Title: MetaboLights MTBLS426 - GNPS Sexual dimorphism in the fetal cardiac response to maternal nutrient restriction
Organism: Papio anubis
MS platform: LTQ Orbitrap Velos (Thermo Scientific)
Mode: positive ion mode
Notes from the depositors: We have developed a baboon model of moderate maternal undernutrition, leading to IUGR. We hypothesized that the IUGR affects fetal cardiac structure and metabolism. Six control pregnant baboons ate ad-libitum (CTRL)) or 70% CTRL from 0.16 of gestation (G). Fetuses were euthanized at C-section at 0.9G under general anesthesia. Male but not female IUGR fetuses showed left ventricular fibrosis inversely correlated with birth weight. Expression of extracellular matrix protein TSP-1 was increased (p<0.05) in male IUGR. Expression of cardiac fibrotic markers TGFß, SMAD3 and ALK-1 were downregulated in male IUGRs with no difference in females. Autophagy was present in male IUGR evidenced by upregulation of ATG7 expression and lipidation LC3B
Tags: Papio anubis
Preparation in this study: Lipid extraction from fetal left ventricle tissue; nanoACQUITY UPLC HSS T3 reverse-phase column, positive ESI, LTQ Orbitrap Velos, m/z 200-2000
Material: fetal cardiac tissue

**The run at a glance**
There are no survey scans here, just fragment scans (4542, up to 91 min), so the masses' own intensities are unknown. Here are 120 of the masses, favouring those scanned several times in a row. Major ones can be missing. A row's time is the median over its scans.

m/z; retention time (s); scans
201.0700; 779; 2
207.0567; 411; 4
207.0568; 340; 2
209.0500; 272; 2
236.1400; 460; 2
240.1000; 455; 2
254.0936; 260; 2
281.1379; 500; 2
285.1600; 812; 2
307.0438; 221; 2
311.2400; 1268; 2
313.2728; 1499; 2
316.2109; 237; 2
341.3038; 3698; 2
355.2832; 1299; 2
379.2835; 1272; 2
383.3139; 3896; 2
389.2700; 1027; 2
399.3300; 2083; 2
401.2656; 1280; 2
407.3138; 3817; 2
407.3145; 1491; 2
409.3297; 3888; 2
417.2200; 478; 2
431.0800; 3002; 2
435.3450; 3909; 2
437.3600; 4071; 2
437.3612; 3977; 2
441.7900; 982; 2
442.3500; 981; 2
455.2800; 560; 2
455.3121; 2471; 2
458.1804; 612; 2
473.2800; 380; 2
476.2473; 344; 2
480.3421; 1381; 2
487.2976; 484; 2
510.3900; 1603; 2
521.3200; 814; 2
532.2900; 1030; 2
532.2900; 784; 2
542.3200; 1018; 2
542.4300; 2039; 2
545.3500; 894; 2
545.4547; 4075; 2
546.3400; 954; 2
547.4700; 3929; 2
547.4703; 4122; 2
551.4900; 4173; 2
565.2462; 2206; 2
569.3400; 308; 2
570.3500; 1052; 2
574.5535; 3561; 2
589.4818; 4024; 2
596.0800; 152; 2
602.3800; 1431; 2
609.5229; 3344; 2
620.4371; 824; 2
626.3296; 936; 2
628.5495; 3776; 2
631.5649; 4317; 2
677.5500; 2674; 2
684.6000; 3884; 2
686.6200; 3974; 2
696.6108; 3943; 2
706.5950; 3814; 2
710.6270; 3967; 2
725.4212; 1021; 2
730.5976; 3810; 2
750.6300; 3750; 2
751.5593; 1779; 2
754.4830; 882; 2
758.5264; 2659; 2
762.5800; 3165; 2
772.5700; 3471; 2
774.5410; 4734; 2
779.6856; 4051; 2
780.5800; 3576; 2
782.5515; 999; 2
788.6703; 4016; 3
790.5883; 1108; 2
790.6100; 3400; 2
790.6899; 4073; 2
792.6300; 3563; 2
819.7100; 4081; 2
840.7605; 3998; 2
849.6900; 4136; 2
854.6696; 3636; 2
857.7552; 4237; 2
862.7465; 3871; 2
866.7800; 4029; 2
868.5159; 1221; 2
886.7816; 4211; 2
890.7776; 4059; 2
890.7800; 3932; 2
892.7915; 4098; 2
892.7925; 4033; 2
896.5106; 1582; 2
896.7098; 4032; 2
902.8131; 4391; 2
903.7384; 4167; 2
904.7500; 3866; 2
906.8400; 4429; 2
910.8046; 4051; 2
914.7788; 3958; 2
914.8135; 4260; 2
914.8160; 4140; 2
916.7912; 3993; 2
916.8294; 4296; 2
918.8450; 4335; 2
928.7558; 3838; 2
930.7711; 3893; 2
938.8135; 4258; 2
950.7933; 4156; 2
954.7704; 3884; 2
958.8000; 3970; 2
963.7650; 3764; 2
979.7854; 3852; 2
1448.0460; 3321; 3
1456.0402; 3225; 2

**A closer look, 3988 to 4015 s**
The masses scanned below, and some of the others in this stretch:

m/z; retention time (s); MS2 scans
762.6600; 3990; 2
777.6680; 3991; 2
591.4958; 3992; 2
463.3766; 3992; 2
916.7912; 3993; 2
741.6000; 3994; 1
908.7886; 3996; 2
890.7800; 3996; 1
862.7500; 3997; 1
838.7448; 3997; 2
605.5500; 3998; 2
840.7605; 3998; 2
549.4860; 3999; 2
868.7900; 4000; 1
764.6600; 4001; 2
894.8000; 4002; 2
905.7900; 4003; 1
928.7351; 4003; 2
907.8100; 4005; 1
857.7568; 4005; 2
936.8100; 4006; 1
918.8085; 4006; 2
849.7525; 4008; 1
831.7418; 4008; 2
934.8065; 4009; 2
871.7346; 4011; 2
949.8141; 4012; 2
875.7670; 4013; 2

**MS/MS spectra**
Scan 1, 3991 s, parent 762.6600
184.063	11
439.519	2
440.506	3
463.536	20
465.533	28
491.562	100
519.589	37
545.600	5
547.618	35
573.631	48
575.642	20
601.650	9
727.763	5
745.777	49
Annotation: Ion formula C47H88NO6+; adduct and structure open. A better scan would help confirm this.

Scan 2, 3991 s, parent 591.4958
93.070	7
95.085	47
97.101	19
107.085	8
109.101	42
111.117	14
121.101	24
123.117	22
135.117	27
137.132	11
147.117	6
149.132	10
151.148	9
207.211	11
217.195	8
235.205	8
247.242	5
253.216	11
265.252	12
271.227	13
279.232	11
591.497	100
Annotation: Formula C37H66O5 ([M+H]+), rings plus double bonds: 5. No structure assigned.
Peak assignments: 591.497 = C37H67O5+ (precursor); 279.232 = C18H31O2+; 271.227 = C16H31O3+; 265.252 = C18H33O+; 253.216 = C16H29O2+; 247.242 = C18H31+; 235.205 = C16H27O+; 217.195 = C16H25+; 207.211 = C15H27+; 151.148 = C11H19+; 149.132 = C11H17+; 147.117 = C11H15+; 137.132 = C10H17+; 135.117 = C10H15+; 123.117 = C9H15+; 121.101 = C9H13+; 111.117 = C8H15+; 109.101 = C8H13+; 107.085 = C8H11+; 97.101 = C7H13+; 95.085 = C7H11+; 93.070 = C7H9+

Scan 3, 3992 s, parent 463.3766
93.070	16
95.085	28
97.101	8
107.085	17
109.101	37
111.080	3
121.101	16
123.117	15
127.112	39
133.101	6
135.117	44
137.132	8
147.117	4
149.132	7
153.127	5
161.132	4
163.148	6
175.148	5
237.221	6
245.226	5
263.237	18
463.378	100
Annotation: Ion formula C29H51O4+; adduct and structure open.
Peak assignments: 463.378 = C29H51O4+ (precursor); 263.237 = C18H31O+; 245.226 = C18H29+; 237.221 = C16H29O+; 175.148 = C13H19+; 163.148 = C12H19+; 161.132 = C12H17+; 153.127 = C10H17O+; 149.132 = C11H17+; 147.117 = C11H15+; 137.132 = C10H17+; 135.117 = C10H15+; 133.101 = C10H13+; 127.112 = C8H15O+; 123.117 = C9H15+; 121.101 = C9H13+; 111.080 = C7H11O+; 109.101 = C8H13+; 107.085 = C8H11+; 97.101 = C7H13+; 95.085 = C7H11+; 93.070 = C7H9+

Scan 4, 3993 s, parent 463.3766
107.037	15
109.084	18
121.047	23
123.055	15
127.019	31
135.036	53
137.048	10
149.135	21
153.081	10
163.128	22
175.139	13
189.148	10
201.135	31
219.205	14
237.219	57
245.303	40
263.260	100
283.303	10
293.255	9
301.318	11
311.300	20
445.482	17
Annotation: Ion formula C29H51O4+; adduct and structure open. A better scan would help confirm this. Some main peaks are unassigned, so the spectrum may be mixed.

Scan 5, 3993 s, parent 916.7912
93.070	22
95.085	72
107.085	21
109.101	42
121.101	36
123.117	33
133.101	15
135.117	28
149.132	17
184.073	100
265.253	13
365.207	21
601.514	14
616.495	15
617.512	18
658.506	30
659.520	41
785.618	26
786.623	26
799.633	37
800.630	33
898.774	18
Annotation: Fragments with one fitting formula: 149.132 C11H17+, 135.117 C10H15+, 133.101 C10H13+, 123.117 C9H15+, 121.101 C9H13+, 109.101 C8H13+, 107.085 C8H11+, 95.085 C7H11+, 93.070 C7H9+.

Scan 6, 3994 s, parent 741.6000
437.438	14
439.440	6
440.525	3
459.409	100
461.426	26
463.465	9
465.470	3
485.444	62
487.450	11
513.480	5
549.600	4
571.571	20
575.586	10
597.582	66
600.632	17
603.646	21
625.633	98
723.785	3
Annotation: Ion formula probably C45H82NaO6+. A better scan would help confirm this.

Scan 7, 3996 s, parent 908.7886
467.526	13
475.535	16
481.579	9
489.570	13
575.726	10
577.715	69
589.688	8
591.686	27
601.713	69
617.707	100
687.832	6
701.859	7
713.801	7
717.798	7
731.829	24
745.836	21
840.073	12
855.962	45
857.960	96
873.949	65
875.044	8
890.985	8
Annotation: Ion formula C55H106NO8+; adduct and structure open. A better scan would help confirm this.

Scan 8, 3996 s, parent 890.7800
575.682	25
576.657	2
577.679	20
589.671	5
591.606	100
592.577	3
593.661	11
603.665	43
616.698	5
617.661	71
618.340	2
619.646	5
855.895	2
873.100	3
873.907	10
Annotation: Ion formula probably C55H104NO7+. Another ion of the same compound would help confirm this.
Peak assignments: 617.661 = C43H85O+; 593.661 = C41H85O+; 591.606 = C40H79O2+

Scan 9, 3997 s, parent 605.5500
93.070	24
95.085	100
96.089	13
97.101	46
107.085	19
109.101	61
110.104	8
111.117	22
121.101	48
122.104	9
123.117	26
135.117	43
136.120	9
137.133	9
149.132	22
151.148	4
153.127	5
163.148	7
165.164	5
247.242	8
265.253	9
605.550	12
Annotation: Ion formula C39H73O4+; adduct and structure open.
Peak assignments: 605.550 = C39H73O4+ (precursor); 265.253 = C18H33O+; 247.242 = C18H31+; 165.164 = C12H21+; 163.148 = C12H19+; 153.127 = C10H17O+; 151.148 = C11H19+; 149.132 = C11H17+; 137.133 = C10H17+; 135.117 = C10H15+; 123.117 = C9H15+; 121.101 = C9H13+; 111.117 = C8H15+; 109.101 = C8H13+; 107.085 = C8H11+; 97.101 = C7H13+; 95.085 = C7H11+; 93.070 = C7H9+

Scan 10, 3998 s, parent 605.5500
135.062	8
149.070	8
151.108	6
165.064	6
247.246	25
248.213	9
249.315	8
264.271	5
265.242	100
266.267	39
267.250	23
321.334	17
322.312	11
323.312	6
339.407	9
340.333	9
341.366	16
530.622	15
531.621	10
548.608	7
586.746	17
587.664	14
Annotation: Ion formula probably C39H73O4+. Some main peaks are unassigned, so the spectrum may be mixed.

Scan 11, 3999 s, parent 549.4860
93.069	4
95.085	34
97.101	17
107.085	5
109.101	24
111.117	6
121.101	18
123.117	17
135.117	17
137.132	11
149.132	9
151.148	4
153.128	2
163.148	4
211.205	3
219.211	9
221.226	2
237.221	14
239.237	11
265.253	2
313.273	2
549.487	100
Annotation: Ion C35H65O4+, likely [M+H-H2O]+ of C35H66O5; structure open.
Peak assignments: 549.487 = C35H65O4+ (precursor); 313.273 = C19H37O3+; 265.253 = C18H33O+; 239.237 = C16H31O+; 237.221 = C16H29O+; 221.226 = C16H29+; 219.211 = C16H27+; 211.205 = C14H27O+; 163.148 = C12H19+; 153.128 = C10H17O+; 151.148 = C11H19+; 149.132 = C11H17+; 137.132 = C10H17+; 135.117 = C10H15+; 123.117 = C9H15+; 121.101 = C9H13+; 111.117 = C8H15+; 109.101 = C8H13+; 107.085 = C8H11+; 97.101 = C7H13+; 95.085 = C7H11+; 93.069 = C7H9+

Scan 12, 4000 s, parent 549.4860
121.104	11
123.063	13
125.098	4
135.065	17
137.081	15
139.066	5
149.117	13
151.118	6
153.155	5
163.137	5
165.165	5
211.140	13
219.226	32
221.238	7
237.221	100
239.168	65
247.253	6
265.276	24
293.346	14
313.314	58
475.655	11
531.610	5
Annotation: Ion formula probably C35H65O4+.

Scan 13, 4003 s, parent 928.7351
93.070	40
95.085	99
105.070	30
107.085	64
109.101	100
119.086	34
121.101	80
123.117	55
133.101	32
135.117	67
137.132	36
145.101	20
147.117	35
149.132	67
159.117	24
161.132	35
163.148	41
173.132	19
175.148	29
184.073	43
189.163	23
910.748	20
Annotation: Ion C60H98NO6+; neutral C60H94O6, RDBE 14; structure open.
Peak assignments: 189.163 = C14H21+; 175.148 = C13H19+; 173.132 = C13H17+; 163.148 = C12H19+; 161.132 = C12H17+; 159.117 = C12H15+; 149.132 = C11H17+; 147.117 = C11H15+; 145.101 = C11H13+; 137.132 = C10H17+; 135.117 = C10H15+; 133.101 = C10H13+; 123.117 = C9H15+; 121.101 = C9H13+; 119.086 = C9H11+; 109.101 = C8H13+; 107.085 = C8H11+; 105.070 = C8H9+; 95.085 = C7H11+; 93.070 = C7H9+

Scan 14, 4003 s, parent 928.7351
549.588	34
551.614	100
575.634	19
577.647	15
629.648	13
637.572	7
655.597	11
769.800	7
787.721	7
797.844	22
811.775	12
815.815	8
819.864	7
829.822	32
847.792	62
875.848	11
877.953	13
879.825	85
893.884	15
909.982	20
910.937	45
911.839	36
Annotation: Ion formula probably C60H98NO6+. Some main peaks are unassigned, so the spectrum may be mixed.

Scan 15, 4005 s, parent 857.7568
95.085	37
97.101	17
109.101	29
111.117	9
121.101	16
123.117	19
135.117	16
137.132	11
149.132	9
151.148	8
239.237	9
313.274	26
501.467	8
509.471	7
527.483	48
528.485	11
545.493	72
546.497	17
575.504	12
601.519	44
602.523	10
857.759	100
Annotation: Ion C55H101O6+, likely [M+H]+ of C55H100O6; structure open.
Peak assignments: 857.759 = C55H101O6+ (precursor); 601.519 = C39H69O4+; 575.504 = C37H67O4+; 545.493 = C36H65O3+; 527.483 = C36H63O2+; 509.471 = C36H61O+; 501.467 = C34H61O2+; 313.274 = C19H37O3+; 239.237 = C16H31O+; 151.148 = C11H19+; 149.132 = C11H17+; 137.132 = C10H17+; 135.117 = C10H15+; 123.117 = C9H15+; 121.101 = C9H13+; 111.117 = C8H15+; 109.101 = C8H13+; 97.101 = C7H13+; 95.085 = C7H11+

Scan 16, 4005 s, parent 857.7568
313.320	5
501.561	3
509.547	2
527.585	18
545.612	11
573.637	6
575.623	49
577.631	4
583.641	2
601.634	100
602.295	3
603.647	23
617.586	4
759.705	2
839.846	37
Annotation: Ion formula probably C55H101O6+. A better scan would help confirm this.

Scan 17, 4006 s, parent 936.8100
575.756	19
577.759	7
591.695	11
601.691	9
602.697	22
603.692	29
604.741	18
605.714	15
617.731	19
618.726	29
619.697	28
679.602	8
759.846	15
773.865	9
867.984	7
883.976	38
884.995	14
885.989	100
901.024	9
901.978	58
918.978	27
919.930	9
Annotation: Ion formula C57H108NO8+; adduct and structure open. The selected precursor is its M+2 isotope peak.

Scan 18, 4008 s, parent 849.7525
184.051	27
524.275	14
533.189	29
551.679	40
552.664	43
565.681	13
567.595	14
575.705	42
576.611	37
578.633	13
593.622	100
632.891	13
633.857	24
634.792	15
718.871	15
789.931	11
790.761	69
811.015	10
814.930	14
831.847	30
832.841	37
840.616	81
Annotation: Ion formula probably C53H101O7+. Another ion of the same compound would help confirm this. Some main peaks are unassigned, so the spectrum may be mixed.

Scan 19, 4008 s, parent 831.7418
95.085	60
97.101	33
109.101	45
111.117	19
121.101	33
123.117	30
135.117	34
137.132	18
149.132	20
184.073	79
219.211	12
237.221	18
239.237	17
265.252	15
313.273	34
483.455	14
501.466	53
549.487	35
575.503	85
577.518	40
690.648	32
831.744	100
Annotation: Fragments with one fitting formula: 149.132 C11H17+, 137.132 C10H17+, 135.117 C10H15+, 123.117 C9H15+, 121.101 C9H13+, 111.117 C8H15+, 109.101 C8H13+, 97.101 C7H13+, 95.085 C7H11+.

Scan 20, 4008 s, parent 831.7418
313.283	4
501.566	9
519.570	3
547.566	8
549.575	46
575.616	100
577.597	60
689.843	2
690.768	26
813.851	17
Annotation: Ion formula C53H99O6+; adduct and structure open. A better scan would help confirm this.

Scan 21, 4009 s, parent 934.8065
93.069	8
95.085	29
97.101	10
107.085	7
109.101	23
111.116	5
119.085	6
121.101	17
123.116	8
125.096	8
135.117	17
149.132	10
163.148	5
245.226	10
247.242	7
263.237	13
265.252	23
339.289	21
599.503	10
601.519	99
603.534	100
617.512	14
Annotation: Ion formula probably C57H108NO8+.
Peak assignments: 617.512 = C39H69O5+; 603.534 = C39H71O4+; 601.519 = C39H69O4+; 339.289 = C21H39O3+; 265.252 = C18H33O+; 263.237 = C18H31O+; 247.242 = C18H31+; 245.226 = C18H29+; 163.148 = C12H19+; 149.132 = C11H17+; 135.117 = C10H15+; 125.096 = C8H13O+; 123.116 = C9H15+; 121.101 = C9H13+; 119.085 = C9H11+; 111.116 = C8H15+; 109.101 = C8H13+; 107.085 = C8H11+; 97.101 = C7H13+; 95.085 = C7H11+; 93.069 = C7H9+

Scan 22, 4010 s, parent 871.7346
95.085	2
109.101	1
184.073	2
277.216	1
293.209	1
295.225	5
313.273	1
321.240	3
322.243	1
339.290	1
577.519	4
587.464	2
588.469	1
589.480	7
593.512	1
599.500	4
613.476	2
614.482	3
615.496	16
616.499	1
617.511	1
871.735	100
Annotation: Ion formula probably C53H100NaO7+.
Peak assignments: 871.735 = C53H100NaO7+ (precursor); 615.496 = C37H68NaO5+; 613.476 = C37H66NaO5+; 599.500 = C37H68NaO4+; 587.464 = C35H64NaO5+; 339.290 = C21H39O3+; 313.273 = C19H37O3+; 295.225 = C16H32NaO3+; 293.209 = C16H30NaO3+; 277.216 = C18H29O2+; 109.101 = C8H13+; 95.085 = C7H11+

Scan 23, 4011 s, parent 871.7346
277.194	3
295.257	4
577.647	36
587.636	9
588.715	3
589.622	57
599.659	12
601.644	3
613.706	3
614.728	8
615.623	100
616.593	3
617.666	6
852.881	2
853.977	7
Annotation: Ion formula probably C53H100NaO7+. A better scan would help confirm this.

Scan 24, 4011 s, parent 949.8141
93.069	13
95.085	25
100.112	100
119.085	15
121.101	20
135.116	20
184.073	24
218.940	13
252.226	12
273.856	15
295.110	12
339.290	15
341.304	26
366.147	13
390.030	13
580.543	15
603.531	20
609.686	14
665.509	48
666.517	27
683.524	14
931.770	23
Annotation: Fragments with one fitting formula: 135.116 C10H15+, 121.101 C9H13+, 119.085 C9H11+, 100.112 C6H14N+, 95.085 C7H11+, 93.069 C7H9+.

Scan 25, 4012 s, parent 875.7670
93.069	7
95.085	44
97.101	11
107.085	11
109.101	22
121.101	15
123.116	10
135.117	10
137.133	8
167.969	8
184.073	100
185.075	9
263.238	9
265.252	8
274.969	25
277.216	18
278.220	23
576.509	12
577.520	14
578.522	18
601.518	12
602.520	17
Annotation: Fragments with one fitting formula: 137.133 C10H17+, 135.117 C10H15+, 123.116 C9H15+, 121.101 C9H13+, 109.101 C8H13+, 107.085 C8H11+, 97.101 C7H13+, 95.085 C7H11+, 93.069 C7H9+.

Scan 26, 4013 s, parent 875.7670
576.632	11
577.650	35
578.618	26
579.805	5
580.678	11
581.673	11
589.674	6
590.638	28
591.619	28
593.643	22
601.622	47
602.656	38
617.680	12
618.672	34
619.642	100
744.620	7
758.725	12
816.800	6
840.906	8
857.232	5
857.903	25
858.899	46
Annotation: Ion formula probably C55H103O7+. Another ion of the same compound would help confirm this.

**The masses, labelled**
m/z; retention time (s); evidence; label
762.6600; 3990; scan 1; probably C47H88NO6+
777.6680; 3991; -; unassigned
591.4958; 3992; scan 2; probably C37H66O5 [M+H]+
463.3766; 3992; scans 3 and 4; C29H51O4+
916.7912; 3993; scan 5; unassigned
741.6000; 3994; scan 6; tentatively C45H82NaO6+
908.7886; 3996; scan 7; probably C55H106NO8+
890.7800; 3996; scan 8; tentatively C55H104NO7+
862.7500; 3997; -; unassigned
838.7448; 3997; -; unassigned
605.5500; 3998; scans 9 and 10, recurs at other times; C39H73O4+ (perhaps background, or a peak's tail)
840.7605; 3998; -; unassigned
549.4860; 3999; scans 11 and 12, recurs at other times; probably C35H66O5 [M+H-H2O]+ (perhaps background, or a peak's tail)
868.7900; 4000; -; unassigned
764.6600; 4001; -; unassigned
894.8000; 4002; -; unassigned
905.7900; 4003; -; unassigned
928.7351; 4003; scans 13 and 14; C60H98NO6+
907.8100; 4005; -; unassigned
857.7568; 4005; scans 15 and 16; probably C55H100O6 [M+H]+
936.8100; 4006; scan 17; perhaps an isotope peak of C57H108NO8+
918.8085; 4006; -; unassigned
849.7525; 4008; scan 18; tentatively C53H101O7+ (the spectrum may be mixed)
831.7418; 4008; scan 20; probably C53H99O6+
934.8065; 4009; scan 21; tentatively C57H108NO8+
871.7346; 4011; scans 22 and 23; tentatively C53H100NaO7+
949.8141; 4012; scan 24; unassigned
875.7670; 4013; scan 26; tentatively C55H103O7+